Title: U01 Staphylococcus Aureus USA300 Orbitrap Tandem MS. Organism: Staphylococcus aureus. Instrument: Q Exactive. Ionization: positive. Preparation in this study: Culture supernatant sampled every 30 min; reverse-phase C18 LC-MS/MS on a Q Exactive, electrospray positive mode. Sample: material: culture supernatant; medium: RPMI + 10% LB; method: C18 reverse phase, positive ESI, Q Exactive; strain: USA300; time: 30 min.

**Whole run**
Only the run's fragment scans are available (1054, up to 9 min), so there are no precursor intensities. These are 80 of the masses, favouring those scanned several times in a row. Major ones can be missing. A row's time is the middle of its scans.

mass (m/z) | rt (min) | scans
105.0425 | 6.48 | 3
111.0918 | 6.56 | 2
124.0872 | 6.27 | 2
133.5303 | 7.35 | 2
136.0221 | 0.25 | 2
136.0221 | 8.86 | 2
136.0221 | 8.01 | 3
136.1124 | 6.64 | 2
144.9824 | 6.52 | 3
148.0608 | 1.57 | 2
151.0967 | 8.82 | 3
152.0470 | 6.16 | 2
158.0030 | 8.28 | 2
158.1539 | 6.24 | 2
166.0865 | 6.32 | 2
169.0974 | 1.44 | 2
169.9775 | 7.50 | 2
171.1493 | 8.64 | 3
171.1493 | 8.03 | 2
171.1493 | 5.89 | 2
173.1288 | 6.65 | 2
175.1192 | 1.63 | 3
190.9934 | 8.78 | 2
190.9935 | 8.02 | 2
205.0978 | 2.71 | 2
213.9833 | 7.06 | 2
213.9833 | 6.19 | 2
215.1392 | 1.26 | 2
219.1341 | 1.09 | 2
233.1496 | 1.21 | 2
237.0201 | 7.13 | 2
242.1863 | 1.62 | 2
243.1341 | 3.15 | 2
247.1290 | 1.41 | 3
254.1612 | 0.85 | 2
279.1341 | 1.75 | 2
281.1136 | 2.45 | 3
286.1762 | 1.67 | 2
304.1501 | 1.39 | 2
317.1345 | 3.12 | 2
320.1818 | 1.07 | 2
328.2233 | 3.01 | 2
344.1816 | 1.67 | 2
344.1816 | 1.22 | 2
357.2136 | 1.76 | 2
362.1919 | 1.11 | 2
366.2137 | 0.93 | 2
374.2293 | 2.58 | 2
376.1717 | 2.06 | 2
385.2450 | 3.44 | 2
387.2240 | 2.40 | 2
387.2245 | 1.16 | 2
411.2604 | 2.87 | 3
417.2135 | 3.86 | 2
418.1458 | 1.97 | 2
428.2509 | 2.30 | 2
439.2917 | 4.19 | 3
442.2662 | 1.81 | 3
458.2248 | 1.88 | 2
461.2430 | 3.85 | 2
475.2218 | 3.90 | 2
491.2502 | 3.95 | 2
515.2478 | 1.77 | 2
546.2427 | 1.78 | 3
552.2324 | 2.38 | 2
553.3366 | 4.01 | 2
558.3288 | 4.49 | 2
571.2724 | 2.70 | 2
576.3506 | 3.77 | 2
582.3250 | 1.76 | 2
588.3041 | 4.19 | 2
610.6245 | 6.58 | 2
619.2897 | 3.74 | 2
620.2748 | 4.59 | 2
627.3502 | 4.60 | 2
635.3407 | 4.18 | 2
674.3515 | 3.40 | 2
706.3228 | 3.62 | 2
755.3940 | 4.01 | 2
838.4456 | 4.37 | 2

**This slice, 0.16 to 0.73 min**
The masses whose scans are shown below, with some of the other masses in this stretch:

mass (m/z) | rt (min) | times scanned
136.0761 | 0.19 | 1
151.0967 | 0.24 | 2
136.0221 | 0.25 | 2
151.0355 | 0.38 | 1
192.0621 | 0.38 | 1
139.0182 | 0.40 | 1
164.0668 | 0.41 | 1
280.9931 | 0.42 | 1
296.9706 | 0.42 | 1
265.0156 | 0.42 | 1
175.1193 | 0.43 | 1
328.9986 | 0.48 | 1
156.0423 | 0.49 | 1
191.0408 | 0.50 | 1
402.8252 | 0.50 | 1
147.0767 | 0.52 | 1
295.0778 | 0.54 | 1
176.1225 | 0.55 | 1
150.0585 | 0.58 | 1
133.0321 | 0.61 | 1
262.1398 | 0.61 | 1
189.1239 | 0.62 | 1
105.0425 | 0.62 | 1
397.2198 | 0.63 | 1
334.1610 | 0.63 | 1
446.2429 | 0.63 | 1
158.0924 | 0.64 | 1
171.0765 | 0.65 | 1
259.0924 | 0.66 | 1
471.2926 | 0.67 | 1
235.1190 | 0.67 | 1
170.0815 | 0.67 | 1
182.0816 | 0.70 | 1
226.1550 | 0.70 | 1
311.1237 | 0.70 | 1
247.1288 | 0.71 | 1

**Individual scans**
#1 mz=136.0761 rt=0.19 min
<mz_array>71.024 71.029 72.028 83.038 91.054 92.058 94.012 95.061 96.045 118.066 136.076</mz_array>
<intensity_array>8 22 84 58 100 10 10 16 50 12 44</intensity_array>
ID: Composition C8H10NO+; not identified further. Estimated probability 0.99.
Peak formulas, by exact mass:
  91.054 C7H7+ (CH3NO lost)
  96.045 C5H6NO+ (C3H4 lost)
  118.066 C8H8N+ (H2O lost)
  136.076 precursor

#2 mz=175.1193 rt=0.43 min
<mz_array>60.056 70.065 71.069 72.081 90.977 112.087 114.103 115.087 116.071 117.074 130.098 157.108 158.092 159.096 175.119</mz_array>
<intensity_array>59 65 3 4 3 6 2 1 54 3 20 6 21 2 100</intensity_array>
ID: Level 2: Arginine | C6H14N4O2 | [M+H]+ | N=C(N)NCCCC(N)C(=O)O. Belongs to Organic acids and derivatives / Carboxylic acids and derivatives.
Peak formulas, by exact mass:
  70.065 C4H8N+
  72.081 C4H10N+
  112.087 C5H10N3+ (CH5NO2 lost)
  114.103 C5H12N3+ (CH3NO2 lost)
  115.087 C5H11N2O+ (CH4N2O lost)
  116.071 C5H10NO2+ (piece *CCCC(N)C(=O)O)
  130.098 C5H12N3O+ (CH3NO lost)
  157.108 C6H13N4O+ (H2O lost)
  158.092 C6H12N3O2+ (NH3 lost)
  175.119 precursor

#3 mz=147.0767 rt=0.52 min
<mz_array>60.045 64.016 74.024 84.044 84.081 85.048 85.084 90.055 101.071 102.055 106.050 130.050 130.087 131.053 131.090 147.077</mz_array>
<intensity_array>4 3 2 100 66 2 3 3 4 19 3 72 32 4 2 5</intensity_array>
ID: Likely Glutamine, NC(=O)CCC(N)C(=O)O (C5H10N2O3, [M+H]+). Estimated probability 0.89. Class: Carboxylic acids and derivatives.
Peak formulas, by exact mass:
  60.045 C2H6NO+ (C3H5NO2 lost)
  84.044 C4H6NO+ (CH5NO2 lost)
  101.071 C4H9N2O+ (CH2O2 lost)
  102.055 C4H8NO2+ (CH3NO lost)
  130.050 C5H8NO3+ (NH3 lost)
  147.077 precursor
Possible structures for C5H10N2O3 [M+H]+ (probability):
  Glutamine, NC(=O)CCC(N)C(=O)O (0.89)
  none of these (0.11)

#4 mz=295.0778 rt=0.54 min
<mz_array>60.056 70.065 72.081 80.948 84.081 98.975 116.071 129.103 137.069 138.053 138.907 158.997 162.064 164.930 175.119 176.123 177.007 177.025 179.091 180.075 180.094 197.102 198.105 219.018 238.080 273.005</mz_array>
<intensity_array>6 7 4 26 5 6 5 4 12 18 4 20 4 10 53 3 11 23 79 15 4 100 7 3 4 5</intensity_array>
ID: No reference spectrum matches. No formula scored well. Mass differences fit H3PO4 to 197.102. Low-mass fragments fit 70.065 C4H8N+.

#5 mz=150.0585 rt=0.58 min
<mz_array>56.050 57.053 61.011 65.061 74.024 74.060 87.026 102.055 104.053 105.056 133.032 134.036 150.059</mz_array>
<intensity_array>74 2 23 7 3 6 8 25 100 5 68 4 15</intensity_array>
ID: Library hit: Methionine; C5H11NO2S; [M+H]+; O=C(O)C(N)CCSC. Isomers are not excluded.
Peak formulas, by exact mass:
  56.050 C3H6N+ (C2H6O2S lost)
  61.011 C2H5S+ (C3H7NO2 lost)
  74.024 C2H4NO2+ (C3H8S lost)
  74.060 C3H8NO+ (C2H4OS lost)
  87.026 C4H7S+ (CH5NO2 lost)
  102.055 C4H8NO2+ (CH4S lost)
  104.053 C4H10NS+ (CH2O2 lost)
  133.032 C5H9O2S+ (NH3 lost)
  150.059 precursor

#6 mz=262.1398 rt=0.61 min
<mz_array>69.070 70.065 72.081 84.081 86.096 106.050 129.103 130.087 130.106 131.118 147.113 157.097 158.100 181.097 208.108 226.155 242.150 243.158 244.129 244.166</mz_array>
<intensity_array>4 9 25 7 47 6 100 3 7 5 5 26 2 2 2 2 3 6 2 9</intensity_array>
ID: Likely formula C10H19N3O5 ([M+H]+, ion C10H20N3O5+). Estimated probability 0.99.
Peak formulas, by exact mass:
  70.065 C4H8N+
  72.081 C4H10N+
  84.081 C5H10N+
  86.096 C5H12N+
  106.050 C3H8NO3+
  129.103 C6H13N2O+
  131.118 C6H15N2O+
  147.113 C6H15N2O2+
  157.097 C7H13N2O2+

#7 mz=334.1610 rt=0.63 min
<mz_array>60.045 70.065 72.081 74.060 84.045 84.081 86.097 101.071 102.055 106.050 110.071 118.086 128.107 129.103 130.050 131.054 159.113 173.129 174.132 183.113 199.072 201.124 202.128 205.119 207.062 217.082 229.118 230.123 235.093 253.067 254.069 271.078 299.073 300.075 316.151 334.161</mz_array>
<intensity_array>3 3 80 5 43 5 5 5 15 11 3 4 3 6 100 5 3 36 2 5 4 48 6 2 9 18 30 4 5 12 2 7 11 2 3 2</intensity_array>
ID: Likely formula C13H23N3O7 ([M+H]+, ion C13H24N3O7+). Estimated probability 1.00.
Peak formulas, by exact mass:
  72.081 C4H10N+
  74.060 C3H8NO+
  84.045 C4H6NO+
  84.081 C5H10N+
  86.097 C5H12N+
  101.071 C4H9N2O+
  102.055 C4H8NO2+
  106.050 C3H8NO3+
  118.086 C5H12NO2+
  129.103 C6H13N2O+
  130.050 C5H8NO3+
  173.129 C8H17N2O2+
  183.113 C9H15N2O2+
  199.072 C8H11N2O4+
  201.124 C9H17N2O3+
  207.062 C6H11N2O6+
  217.082 C8H13N2O5+
  229.118 C10H17N2O4+
  235.093 C8H15N2O6+ (C5H9NO lost)
  334.161 precursor

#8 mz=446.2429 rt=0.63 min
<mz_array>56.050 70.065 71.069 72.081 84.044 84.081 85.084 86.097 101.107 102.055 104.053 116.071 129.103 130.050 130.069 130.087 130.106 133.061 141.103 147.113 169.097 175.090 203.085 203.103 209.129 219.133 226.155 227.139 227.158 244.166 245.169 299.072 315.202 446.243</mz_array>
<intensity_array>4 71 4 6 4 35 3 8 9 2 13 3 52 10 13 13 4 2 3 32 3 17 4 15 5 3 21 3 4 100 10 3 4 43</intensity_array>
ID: Likely formula C19H35N5O5S ([M+H]+, ion C19H36N5O5S+). Estimated probability 0.98. Class: Polypeptides.
Peak formulas, by exact mass:
  56.050 C3H6N+
  70.065 C4H8N+
  72.081 C4H10N+
  84.044 C4H6NO+
  84.081 C5H10N+
  86.097 C5H12N+
  101.107 C5H13N2+
  104.053 C4H10NS+
  129.103 C6H13N2O+
  130.050 C5H8NO3+
  130.069 C6H12NS+
  130.087 C6H12NO2+
  147.113 C6H15N2O2+
  175.090 C7H15N2OS+
  203.103 C8H15N2O4+
  209.129 C11H17N2O2+
  226.155 C11H20N3O2+
  244.166 C11H22N3O3+
  315.202 C14H27N4O4+
  446.243 precursor
Possible structures for C19H35N5O5S [M+H]+ (probability):
  CSCCC(N)C(=O)NC(C)C(=O)N1CCCC1C(=O)NC(CCCCN)C(=O)O (in silico) (0.23)
  none of these (0.77)

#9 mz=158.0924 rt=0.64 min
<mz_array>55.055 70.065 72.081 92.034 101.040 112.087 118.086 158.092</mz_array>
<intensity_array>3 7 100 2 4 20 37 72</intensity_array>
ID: Composition C6H12N3O2+; not identified further. Estimated probability 1.00.
Peak formulas, by exact mass:
  70.065 C4H8N+ (C2H4N2O2 lost)
  72.081 C4H10N+ (C2H2N2O2 lost)
  112.087 C5H10N3+ (CH2O2 lost)
  118.086 C5H12NO2+ (CN2 lost)
  158.092 precursor

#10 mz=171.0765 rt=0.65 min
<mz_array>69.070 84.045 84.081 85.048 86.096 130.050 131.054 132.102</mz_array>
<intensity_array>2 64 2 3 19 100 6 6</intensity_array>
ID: Composition C7H11N2O3+; not identified further. Estimated probability 1.00. Class: Carboxylic acids and derivatives.
Peak formulas, by exact mass:
  84.045 C4H6NO+ (C3H5NO2 lost)
  130.050 C5H8NO3+ (C2H3N lost)

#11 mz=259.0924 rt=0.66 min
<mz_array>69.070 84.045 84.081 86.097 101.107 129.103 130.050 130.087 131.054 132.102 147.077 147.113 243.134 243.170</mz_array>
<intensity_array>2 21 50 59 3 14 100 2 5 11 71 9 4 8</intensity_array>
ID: Composition C10H15N2O6+; not identified further. Estimated probability 1.00. Class: Carboxylic acids and derivatives.
Peak formulas, by exact mass:
  84.045 C4H6NO+
  84.081 C5H10N+
  86.097 C5H12N+
  129.103 C6H13N2O+
  130.050 C5H8NO3+
  147.077 C5H11N2O3+

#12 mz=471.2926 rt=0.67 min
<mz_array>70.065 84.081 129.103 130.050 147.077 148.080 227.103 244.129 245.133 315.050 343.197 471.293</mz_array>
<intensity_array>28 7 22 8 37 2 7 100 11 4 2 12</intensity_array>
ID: Likely formula C21H38N6O6 ([M+H]+, ion C21H39N6O6+). Estimated probability 0.97. Class: Carboxylic acids and derivatives.
Peak formulas, by exact mass:
  70.065 C4H8N+
  84.081 C5H10N+
  129.103 C6H13N2O+
  130.050 C5H8NO3+
  147.077 C5H11N2O3+
  227.103 C10H15N2O4+
  244.129 C10H18N3O4+
  471.293 precursor
Possible structures for C21H38N6O6 [M+H]+ (probability):
  CC(C)C(NC(=O)C(N)CCCCN)C(=O)N1CCCC1C(=O)NC(CCC(N)=O)C(=O)O (in silico) (0.20)
  none of these (0.80)

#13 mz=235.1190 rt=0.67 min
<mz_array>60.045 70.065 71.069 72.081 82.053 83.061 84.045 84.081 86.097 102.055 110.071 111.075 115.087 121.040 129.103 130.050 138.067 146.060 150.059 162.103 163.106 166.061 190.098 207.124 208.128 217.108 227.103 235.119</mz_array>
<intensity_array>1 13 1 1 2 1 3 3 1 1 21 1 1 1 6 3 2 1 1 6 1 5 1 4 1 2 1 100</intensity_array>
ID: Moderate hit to Cyclo(his-pro), O=C1NC(Cc2cnc[nH]2)C(=O)N2CCCC12; C11H14N4O2 as [M+H]+. The formula is firmer than the structure.
Peak formulas, by exact mass:
  70.065 C4H8N+
  110.071 C5H8N3+
  138.067 C6H8N3O+ (C5H7NO lost)
  162.103 C9H12N3+ (C2H3NO2 lost)
  166.061 C7H8N3O2+ (C4H7N lost)
  190.098 C10H12N3O+ (CH3NO lost)
  207.124 C10H15N4O+ (CO lost)
  217.108 C11H13N4O+ (H2O lost)
  235.119 precursor

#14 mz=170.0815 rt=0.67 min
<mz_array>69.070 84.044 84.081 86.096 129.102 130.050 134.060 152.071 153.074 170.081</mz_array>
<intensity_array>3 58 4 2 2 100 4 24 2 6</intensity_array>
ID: Likely formula C8H11NO3 ([M+H]+, ion C8H12NO3+). Estimated probability 0.92.
Peak formulas, by exact mass:
  84.044 C4H6NO+ (C4H6O2 lost)
  130.050 C5H8NO3+ (C3H4 lost)
  134.060 C8H8NO+ (2 H2O lost)
  152.071 C8H10NO2+ (H2O lost)
  170.081 precursor
Possible structures for C8H11NO3 [M+H]+ (probability):
  pyridoxine, Cc1ncc(CO)c(CO)c1O (0.35)
  none of these (0.65)

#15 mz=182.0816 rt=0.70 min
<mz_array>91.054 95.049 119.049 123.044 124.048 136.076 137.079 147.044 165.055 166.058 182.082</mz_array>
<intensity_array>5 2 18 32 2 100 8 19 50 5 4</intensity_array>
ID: C9H11NO3, seen as [M+H]+. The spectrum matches Tyrosine, NC(Cc1ccc(O)cc1)C(=O)O (MSI level 2).
Peak formulas, by exact mass:
  91.054 C7H7+ (C2H5NO3 lost)
  95.049 C6H7O+ (C3H5NO2 lost)
  119.049 C8H7O+ (CH5NO2 lost)
  123.044 C7H7O2+ (C2H5NO lost)
  136.076 C8H10NO+ (CH2O2 lost)
  147.044 C9H7O2+ (H2O + NH3 lost)
  165.055 C9H9O3+ (NH3 lost)
  182.082 precursor

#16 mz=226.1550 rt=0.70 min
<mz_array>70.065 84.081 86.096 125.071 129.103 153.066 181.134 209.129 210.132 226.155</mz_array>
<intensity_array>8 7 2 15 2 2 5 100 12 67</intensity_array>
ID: Composition C11H20N3O2+; not identified further. Estimated probability 0.99.
Peak formulas, by exact mass:
  70.065 C4H8N+
  84.081 C5H10N+
  125.071 C6H9N2O+
  181.134 C10H17N2O+ (CH3NO lost)
  209.129 C11H17N2O2+ (NH3 lost)
  226.155 precursor

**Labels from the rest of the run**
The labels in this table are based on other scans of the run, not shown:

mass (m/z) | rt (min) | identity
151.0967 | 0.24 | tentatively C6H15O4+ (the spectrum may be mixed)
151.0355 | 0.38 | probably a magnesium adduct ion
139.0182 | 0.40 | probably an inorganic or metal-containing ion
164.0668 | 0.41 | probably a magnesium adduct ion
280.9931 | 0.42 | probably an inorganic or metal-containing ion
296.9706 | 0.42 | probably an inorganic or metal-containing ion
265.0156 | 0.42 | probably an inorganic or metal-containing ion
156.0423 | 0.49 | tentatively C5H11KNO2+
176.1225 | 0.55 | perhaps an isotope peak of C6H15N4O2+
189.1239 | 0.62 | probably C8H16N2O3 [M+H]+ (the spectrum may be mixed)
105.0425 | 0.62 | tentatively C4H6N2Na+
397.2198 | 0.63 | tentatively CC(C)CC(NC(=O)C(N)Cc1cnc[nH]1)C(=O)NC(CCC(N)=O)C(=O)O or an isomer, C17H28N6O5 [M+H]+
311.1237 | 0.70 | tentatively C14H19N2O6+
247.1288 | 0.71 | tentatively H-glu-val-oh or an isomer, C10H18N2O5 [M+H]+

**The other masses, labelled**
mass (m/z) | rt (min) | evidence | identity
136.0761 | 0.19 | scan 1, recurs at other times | C8H10NO+ (perhaps background, or a peak's tail)
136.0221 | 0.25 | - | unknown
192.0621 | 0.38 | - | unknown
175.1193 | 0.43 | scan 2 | putatively Arginine, C6H14N4O2 [M+H]+
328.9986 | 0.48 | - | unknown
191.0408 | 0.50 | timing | probably [M+2Na-H]+ of the molecule that gives 147.0767 (likely Glutamine)
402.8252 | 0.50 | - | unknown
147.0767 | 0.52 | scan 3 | likely Glutamine, C5H10N2O3 [M+H]+
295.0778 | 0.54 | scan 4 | unknown
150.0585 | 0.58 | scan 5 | putatively Methionine, C5H11NO2S [M+H]+
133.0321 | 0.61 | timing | probably [M+H-NH3]+ of the molecule that gives 150.0585 (putatively Methionine)
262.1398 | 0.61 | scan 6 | probably C10H19N3O5 [M+H]+
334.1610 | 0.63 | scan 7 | probably C13H23N3O7 [M+H]+
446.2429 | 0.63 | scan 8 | probably C19H35N5O5S [M+H]+
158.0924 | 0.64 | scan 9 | C6H12N3O2+
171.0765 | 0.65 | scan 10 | C7H11N2O3+
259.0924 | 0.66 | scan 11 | C10H15N2O6+
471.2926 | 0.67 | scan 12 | probably C21H38N6O6 [M+H]+
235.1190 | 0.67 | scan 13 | tentatively Cyclo(his-pro) or an isomer, C11H14N4O2 [M+H]+
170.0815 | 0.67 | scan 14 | probably C8H11NO3 [M+H]+
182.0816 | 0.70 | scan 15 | putatively Tyrosine, C9H11NO3 [M+H]+
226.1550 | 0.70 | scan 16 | C11H20N3O2+

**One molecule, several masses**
- At 0.52 min, 2 masses probably come from one molecule, likely Glutamine (C5H10N2O3): 147.0767 [M+H]+ and 191.0408 [M+2Na-H]+.
- At 0.58 min, 2 masses probably come from one molecule, putatively Methionine (C5H11NO2S): 150.0585 [M+H]+ and 133.0321 [M+H-NH3]+.